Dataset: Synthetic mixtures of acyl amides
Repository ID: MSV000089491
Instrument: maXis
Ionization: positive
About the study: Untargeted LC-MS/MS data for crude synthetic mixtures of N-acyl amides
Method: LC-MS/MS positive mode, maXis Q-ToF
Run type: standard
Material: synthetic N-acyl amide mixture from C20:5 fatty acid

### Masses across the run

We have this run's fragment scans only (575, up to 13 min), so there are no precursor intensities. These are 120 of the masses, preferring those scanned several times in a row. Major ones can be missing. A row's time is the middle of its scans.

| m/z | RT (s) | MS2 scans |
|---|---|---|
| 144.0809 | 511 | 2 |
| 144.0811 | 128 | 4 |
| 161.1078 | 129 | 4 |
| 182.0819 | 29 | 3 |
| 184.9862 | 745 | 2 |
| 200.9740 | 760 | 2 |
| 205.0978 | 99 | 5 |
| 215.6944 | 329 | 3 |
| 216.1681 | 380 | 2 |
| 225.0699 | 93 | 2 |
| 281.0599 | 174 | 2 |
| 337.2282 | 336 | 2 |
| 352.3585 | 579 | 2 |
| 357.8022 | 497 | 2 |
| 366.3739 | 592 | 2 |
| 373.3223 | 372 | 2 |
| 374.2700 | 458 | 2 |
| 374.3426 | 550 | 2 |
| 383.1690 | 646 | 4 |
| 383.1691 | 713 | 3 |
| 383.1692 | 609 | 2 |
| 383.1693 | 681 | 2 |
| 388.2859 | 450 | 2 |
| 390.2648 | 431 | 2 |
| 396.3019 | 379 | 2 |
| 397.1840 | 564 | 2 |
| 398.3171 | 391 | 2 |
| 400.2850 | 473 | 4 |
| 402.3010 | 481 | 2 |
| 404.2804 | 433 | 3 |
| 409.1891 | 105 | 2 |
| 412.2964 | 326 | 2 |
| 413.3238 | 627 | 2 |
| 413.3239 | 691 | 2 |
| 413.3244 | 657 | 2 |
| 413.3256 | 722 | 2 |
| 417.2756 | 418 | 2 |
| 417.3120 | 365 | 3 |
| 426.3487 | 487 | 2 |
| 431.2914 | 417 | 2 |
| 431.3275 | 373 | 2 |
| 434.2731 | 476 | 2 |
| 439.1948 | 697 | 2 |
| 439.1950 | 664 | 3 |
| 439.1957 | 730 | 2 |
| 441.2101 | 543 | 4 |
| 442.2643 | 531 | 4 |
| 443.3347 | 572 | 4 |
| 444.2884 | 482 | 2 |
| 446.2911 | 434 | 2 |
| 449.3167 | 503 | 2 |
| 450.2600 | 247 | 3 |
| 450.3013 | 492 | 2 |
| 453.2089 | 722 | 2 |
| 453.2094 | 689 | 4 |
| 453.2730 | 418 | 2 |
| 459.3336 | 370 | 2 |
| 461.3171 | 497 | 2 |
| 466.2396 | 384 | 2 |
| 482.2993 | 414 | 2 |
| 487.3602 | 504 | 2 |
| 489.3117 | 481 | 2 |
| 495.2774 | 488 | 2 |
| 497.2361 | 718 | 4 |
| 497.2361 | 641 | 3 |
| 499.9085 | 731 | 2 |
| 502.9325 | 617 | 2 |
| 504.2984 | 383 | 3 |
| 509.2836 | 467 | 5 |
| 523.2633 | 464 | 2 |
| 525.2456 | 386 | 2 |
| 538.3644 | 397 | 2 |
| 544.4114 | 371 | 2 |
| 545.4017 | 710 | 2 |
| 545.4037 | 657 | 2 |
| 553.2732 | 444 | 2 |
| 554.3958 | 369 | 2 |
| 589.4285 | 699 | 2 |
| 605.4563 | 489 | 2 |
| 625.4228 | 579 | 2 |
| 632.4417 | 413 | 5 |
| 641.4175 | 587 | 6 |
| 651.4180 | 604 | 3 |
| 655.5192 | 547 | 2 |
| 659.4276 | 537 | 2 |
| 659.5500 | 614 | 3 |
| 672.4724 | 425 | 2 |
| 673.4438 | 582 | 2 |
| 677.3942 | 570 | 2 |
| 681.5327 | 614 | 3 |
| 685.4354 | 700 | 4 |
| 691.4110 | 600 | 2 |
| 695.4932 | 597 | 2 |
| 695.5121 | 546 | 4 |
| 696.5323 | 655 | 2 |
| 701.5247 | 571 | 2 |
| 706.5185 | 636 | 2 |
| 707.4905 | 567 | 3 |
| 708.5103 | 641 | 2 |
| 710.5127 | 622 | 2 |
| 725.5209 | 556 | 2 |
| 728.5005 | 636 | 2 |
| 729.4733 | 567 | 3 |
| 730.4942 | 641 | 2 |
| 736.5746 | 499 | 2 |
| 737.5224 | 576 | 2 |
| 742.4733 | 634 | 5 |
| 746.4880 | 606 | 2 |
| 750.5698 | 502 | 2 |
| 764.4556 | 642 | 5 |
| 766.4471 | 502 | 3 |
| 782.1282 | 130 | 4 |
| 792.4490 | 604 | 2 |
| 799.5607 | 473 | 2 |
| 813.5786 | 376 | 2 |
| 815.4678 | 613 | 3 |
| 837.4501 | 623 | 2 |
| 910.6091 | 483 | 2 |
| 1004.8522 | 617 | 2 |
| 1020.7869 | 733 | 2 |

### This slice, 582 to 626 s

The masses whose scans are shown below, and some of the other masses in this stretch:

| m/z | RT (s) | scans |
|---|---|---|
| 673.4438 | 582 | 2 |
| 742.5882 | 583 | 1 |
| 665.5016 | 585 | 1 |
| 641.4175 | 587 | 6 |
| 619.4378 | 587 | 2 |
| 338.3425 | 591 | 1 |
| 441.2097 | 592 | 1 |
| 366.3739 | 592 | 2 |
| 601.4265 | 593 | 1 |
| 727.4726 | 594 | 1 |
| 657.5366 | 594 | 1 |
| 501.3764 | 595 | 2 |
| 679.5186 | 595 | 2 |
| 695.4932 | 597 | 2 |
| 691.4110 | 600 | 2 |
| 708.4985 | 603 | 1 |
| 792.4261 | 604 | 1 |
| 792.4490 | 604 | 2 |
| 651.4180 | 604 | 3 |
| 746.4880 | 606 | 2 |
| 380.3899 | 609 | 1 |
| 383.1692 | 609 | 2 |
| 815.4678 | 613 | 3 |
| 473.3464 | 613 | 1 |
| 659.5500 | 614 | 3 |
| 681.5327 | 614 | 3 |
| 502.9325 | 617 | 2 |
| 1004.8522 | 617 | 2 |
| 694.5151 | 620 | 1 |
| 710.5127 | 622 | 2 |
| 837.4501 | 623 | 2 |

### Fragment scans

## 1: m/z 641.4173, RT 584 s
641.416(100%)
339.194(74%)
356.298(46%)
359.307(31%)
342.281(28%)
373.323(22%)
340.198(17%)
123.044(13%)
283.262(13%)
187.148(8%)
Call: Tentative composition C40H58NaO5+. This scan alone may not settle the call.

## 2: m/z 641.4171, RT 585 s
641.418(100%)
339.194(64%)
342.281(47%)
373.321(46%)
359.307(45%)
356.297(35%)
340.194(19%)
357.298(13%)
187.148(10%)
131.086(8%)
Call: Tentative composition C40H58NaO5+. This scan alone may not settle the call. Much of the strong signal is not assigned to this ion.

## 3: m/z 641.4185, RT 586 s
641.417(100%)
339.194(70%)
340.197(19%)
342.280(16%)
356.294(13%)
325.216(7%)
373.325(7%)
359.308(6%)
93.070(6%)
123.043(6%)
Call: Tentative composition C40H58NaO5+.
Fragment ions:
  93.070 C7H9+
  123.043 C5H8NaO2+
  339.194 C20H28NaO3+
  641.417 C40H58NaO5+ (precursor)
Possible structures for C40H58O5 [M+Na]+ (probability):
  CC(C)C1(O)C(=O)C2C3=C(CCC4C(C)(C)CCCC34C=O)C1C1C(O)(C(C)C)C(=O)C=C3C4(C)CCCC(C)(C)C4CCC321 52%
  other 48%

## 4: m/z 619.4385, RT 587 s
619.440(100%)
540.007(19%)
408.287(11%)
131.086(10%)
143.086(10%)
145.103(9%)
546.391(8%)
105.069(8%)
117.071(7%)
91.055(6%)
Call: Tentative composition C40H59O5+.

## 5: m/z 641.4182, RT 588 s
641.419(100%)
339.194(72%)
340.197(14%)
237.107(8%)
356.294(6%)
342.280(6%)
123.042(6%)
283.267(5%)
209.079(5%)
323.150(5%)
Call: Tentative composition C40H58NaO5+.
Fragment ions:
  123.042 C5H8NaO2+
  209.079 C9H14NaO4+
  339.194 C20H28NaO3+
  641.419 C40H58NaO5+ (precursor)
Possible structures for C40H58O5 [M+Na]+ (probability):
  CC(C)C1(O)C(=O)C2C3=C(CCC4C(C)(C)CCCC34C=O)C1C1C(O)(C(C)C)C(=O)C=C3C4(C)CCCC(C)(C)C4CCC321 52%
  other 48%

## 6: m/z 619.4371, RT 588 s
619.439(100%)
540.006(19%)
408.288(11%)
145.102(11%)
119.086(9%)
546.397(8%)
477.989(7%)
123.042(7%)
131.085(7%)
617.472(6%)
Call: Tentative composition C40H59O5+.

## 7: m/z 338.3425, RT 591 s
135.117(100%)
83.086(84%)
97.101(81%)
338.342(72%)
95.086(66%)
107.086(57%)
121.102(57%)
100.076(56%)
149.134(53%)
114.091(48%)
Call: Ion C22H44NO+, likely [M+H]+ of C22H43NO; structure open. Class: Fatty Acyls.
Fragment ions:
  83.086 C6H11+
  95.086 C7H11+
  97.101 C7H13+
  100.076 C5H10NO+
  107.086 C8H11+
  114.091 C6H12NO+
  121.102 C9H13+
  135.117 C10H15+
  149.134 C11H17+
  338.342 C22H44NO+ (precursor)

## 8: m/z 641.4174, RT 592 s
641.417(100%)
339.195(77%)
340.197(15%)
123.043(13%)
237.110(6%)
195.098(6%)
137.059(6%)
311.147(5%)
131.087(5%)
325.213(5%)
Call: Tentative composition C40H58NaO5+. This scan alone may not settle the call.
Fragment ions:
  237.110 C11H18NaO4+
  641.417 C40H58NaO5+ (precursor)
Possible structures for C40H58O5 [M+Na]+ (probability):
  CC(C)C1(O)C(=O)C2C3=C(CCC4C(C)(C)CCCC34C=O)C1C1C(O)(C(C)C)C(=O)C=C3C4(C)CCCC(C)(C)C4CCC321 32%
  other 68%

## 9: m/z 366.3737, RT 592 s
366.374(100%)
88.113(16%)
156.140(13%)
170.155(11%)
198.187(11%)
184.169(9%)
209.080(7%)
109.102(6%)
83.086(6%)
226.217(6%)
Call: Ion C24H48NO+, likely [M+H]+ of C24H47NO; structure open.

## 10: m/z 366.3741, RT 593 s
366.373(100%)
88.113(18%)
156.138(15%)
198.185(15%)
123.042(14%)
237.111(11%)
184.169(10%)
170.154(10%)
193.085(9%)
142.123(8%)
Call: Tentatively the lipid FA 18:1 amide of hexylamine (C24H47NO, [M+H]+).

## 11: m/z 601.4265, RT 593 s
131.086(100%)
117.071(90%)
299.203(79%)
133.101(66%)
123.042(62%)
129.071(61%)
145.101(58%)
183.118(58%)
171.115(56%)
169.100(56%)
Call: The ion is C40H57O4+. Class: Prenol lipids.
Fragment ions:
  129.071 C10H9+
  131.086 C10H11+
  133.101 C10H13+
  145.101 C11H13+
  183.118 C14H15+
  299.203 C20H27O2+
Possible structures for C40H56O4 [M+H]+ (probability):
  luteoxanthin, CC(C=CC=C(C)C=CC12OC1(C)CC(O)CC2(C)C)=CC=CC=C(C)C=CC=C(C)C1C=C2C(C)(C)CC(O)CC2(C)O1 15%
  other 85%

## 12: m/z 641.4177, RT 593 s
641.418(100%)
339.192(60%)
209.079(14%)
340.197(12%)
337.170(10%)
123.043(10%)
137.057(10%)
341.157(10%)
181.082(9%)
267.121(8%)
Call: Tentative composition C40H58NaO5+. This scan alone may not settle the call.
Fragment ions:
  123.043 C5H8NaO2+
  137.057 C6H10NaO2+
  209.079 C9H14NaO4+
  267.121 C12H20NaO5+
  339.192 C20H28NaO3+
  641.418 C40H58NaO5+ (precursor)
Possible structures for C40H58O5 [M+Na]+ (probability):
  CC(C)C1(O)C(=O)C2C3=C(CCC4C(C)(C)CCCC34C=O)C1C1C(O)(C(C)C)C(=O)C=C3C4(C)CCCC(C)(C)C4CCC321 32%
  other 68%

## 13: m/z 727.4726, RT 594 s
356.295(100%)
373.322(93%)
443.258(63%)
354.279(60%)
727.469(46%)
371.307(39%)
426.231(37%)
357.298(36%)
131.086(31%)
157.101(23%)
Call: Fragments with one fitting formula: 131.086 C10H11+. No formula scored well. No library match.

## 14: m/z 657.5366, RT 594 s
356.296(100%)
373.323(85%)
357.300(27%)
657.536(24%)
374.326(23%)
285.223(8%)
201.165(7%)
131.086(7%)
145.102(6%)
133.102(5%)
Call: Fragments with one fitting formula: 145.102 C11H13+, 133.102 C10H13+, 131.086 C10H11+. No formula scored well. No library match.

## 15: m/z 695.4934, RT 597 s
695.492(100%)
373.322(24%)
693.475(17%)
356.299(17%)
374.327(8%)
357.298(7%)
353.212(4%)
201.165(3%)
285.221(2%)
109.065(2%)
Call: No formula scored well. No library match.

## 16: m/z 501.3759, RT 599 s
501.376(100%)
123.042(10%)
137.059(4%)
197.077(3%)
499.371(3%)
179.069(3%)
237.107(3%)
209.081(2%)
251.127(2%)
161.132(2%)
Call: Fragments with one fitting formula: 161.132 C12H17+. No formula scored well. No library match.

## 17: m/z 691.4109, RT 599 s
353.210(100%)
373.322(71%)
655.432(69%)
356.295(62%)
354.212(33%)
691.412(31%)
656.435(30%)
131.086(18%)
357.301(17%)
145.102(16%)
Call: Fragments with one fitting formula: 145.102 C11H13+, 131.086 C10H11+. No formula scored well. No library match.

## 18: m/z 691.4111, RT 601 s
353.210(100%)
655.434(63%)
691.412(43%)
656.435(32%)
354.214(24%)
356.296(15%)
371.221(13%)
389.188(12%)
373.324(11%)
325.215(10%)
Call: Mass differences fit HCl to 655.434. No formula scored well. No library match.

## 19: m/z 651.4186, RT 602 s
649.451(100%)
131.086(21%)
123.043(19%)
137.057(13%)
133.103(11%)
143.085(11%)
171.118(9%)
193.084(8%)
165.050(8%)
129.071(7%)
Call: Fragments with one fitting formula: 171.118 C13H15+, 143.085 C11H11+, 131.086 C10H11+. No formula scored well. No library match.

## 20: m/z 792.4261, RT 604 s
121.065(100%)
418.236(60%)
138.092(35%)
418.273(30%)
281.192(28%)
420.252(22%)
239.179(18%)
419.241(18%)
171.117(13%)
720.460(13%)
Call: Fragments with one fitting formula: 171.117 C13H15+, 138.092 C8H12NO+, 121.065 C8H9O+. No formula scored well. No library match.

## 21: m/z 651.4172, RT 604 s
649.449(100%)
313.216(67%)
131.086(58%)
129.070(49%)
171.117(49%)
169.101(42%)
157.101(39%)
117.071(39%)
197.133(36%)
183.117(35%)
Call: Fragments with one fitting formula: 171.117 C13H15+, 169.101 C13H13+, 157.101 C12H13+, 131.086 C10H11+, 129.070 C10H9+, 117.071 C9H9+. No formula scored well. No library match.

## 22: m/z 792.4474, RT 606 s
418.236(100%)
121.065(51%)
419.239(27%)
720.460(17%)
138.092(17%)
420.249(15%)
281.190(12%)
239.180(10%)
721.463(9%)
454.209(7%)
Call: Fragments with one fitting formula: 138.092 C8H12NO+, 121.065 C8H9O+. No formula scored well. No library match.

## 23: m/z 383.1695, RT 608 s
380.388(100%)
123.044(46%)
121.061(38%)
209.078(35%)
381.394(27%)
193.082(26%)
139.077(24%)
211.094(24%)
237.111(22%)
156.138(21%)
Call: Tentative composition C17H28NaO8+. This scan alone may not settle the call.

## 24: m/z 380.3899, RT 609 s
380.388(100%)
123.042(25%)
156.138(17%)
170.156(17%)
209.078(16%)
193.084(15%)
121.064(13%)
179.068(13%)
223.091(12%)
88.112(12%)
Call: The ion is C25H50NO+. This scan alone may not settle the call.

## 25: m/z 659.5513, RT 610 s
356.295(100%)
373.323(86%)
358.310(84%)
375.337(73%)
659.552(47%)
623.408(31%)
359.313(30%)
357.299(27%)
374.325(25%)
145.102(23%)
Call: Fragments with one fitting formula: 145.102 C11H13+. No formula scored well. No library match.

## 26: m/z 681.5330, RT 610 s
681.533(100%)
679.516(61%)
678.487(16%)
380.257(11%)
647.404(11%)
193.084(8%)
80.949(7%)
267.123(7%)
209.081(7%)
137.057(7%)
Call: Formula candidates: C37H75N2NaO5P+, score 0.08. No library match.

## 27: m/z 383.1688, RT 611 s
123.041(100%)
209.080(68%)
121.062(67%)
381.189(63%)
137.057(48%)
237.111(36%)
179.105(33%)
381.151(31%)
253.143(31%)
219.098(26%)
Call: Ion C17H28NaO8+, likely [M+Na]+ of C17H28O8; structure open.
Fragment ions:
  121.062 C6H10NaO+
  137.057 C6H10NaO2+
  179.105 C9H16NaO2+
  209.080 C9H14NaO4+ loss of C8H14O4
  237.111 C11H18NaO4+ loss of C6H10O4

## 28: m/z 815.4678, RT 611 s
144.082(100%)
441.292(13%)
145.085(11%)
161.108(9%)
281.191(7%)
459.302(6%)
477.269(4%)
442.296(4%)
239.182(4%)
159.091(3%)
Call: Fragments with one fitting formula: 161.108 C10H13N2+, 144.082 C10H10N+. No formula scored well. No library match.

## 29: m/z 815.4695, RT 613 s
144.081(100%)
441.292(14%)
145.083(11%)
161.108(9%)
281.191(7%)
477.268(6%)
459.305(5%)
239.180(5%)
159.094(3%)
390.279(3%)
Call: Fragments with one fitting formula: 161.108 C10H13N2+, 144.081 C10H10N+. No formula scored well. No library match.

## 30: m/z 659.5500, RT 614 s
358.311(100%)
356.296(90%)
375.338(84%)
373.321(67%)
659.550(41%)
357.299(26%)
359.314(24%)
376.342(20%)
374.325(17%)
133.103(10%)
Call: No formula scored well. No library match.

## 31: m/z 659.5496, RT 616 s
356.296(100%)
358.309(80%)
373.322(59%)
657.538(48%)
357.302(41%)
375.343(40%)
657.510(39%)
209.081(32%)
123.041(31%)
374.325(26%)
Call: No formula scored well. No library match.

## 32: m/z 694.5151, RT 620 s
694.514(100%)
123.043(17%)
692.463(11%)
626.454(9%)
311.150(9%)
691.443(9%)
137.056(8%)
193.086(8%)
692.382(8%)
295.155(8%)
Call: Mass differences fit C5H8 to 626.454. No formula scored well. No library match.

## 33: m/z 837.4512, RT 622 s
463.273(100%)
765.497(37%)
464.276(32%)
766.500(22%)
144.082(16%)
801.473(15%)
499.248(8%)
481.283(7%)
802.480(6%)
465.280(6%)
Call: Mass differences fit HCl to 801.473. Fragments with one fitting formula: 144.082 C10H10N+. No formula scored well. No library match.

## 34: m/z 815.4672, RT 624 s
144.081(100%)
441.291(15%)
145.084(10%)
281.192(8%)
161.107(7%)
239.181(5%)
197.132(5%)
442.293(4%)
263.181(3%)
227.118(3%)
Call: Fragments with one fitting formula: 161.107 C10H13N2+, 144.081 C10H10N+. No formula scored well. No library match.

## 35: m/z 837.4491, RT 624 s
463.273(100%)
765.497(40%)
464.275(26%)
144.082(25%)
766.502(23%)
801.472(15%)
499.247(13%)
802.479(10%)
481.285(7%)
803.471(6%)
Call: Mass differences fit HCl to 801.472. Fragments with one fitting formula: 144.082 C10H10N+. No formula scored well. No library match.

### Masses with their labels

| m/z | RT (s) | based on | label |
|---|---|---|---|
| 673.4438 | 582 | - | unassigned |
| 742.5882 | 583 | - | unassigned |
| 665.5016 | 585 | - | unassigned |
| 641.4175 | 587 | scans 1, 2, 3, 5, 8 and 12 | tentatively C40H58NaO5+ |
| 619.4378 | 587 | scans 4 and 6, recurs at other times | tentatively C40H59O5+ (perhaps background, or a peak's tail) |
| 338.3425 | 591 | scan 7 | probably C22H43NO [M+H]+ |
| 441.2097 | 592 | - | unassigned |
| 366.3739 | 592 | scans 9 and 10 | tentatively FA 18:1 amide of hexylamine, C24H47NO [M+H]+, usually a lab contaminant |
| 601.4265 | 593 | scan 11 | C40H57O4+ |
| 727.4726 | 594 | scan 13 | unassigned |
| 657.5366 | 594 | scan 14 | unassigned |
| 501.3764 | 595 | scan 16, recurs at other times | unassigned (perhaps background, or a peak's tail) |
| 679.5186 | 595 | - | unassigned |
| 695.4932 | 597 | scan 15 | unassigned |
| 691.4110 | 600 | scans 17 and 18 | unassigned |
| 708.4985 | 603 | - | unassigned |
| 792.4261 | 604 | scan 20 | unassigned |
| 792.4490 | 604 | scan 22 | unassigned |
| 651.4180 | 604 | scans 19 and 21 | unassigned |
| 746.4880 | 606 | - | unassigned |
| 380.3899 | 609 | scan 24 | probably C25H50NO+ |
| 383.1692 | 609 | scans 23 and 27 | probably C17H28O8 [M+Na]+ |
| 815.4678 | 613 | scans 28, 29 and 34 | unassigned |
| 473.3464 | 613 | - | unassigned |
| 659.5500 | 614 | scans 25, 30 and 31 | unassigned |
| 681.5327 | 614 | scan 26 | unassigned |
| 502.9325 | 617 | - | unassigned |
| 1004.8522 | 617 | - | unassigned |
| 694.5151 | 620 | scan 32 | unassigned |
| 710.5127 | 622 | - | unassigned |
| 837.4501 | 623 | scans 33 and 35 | unassigned |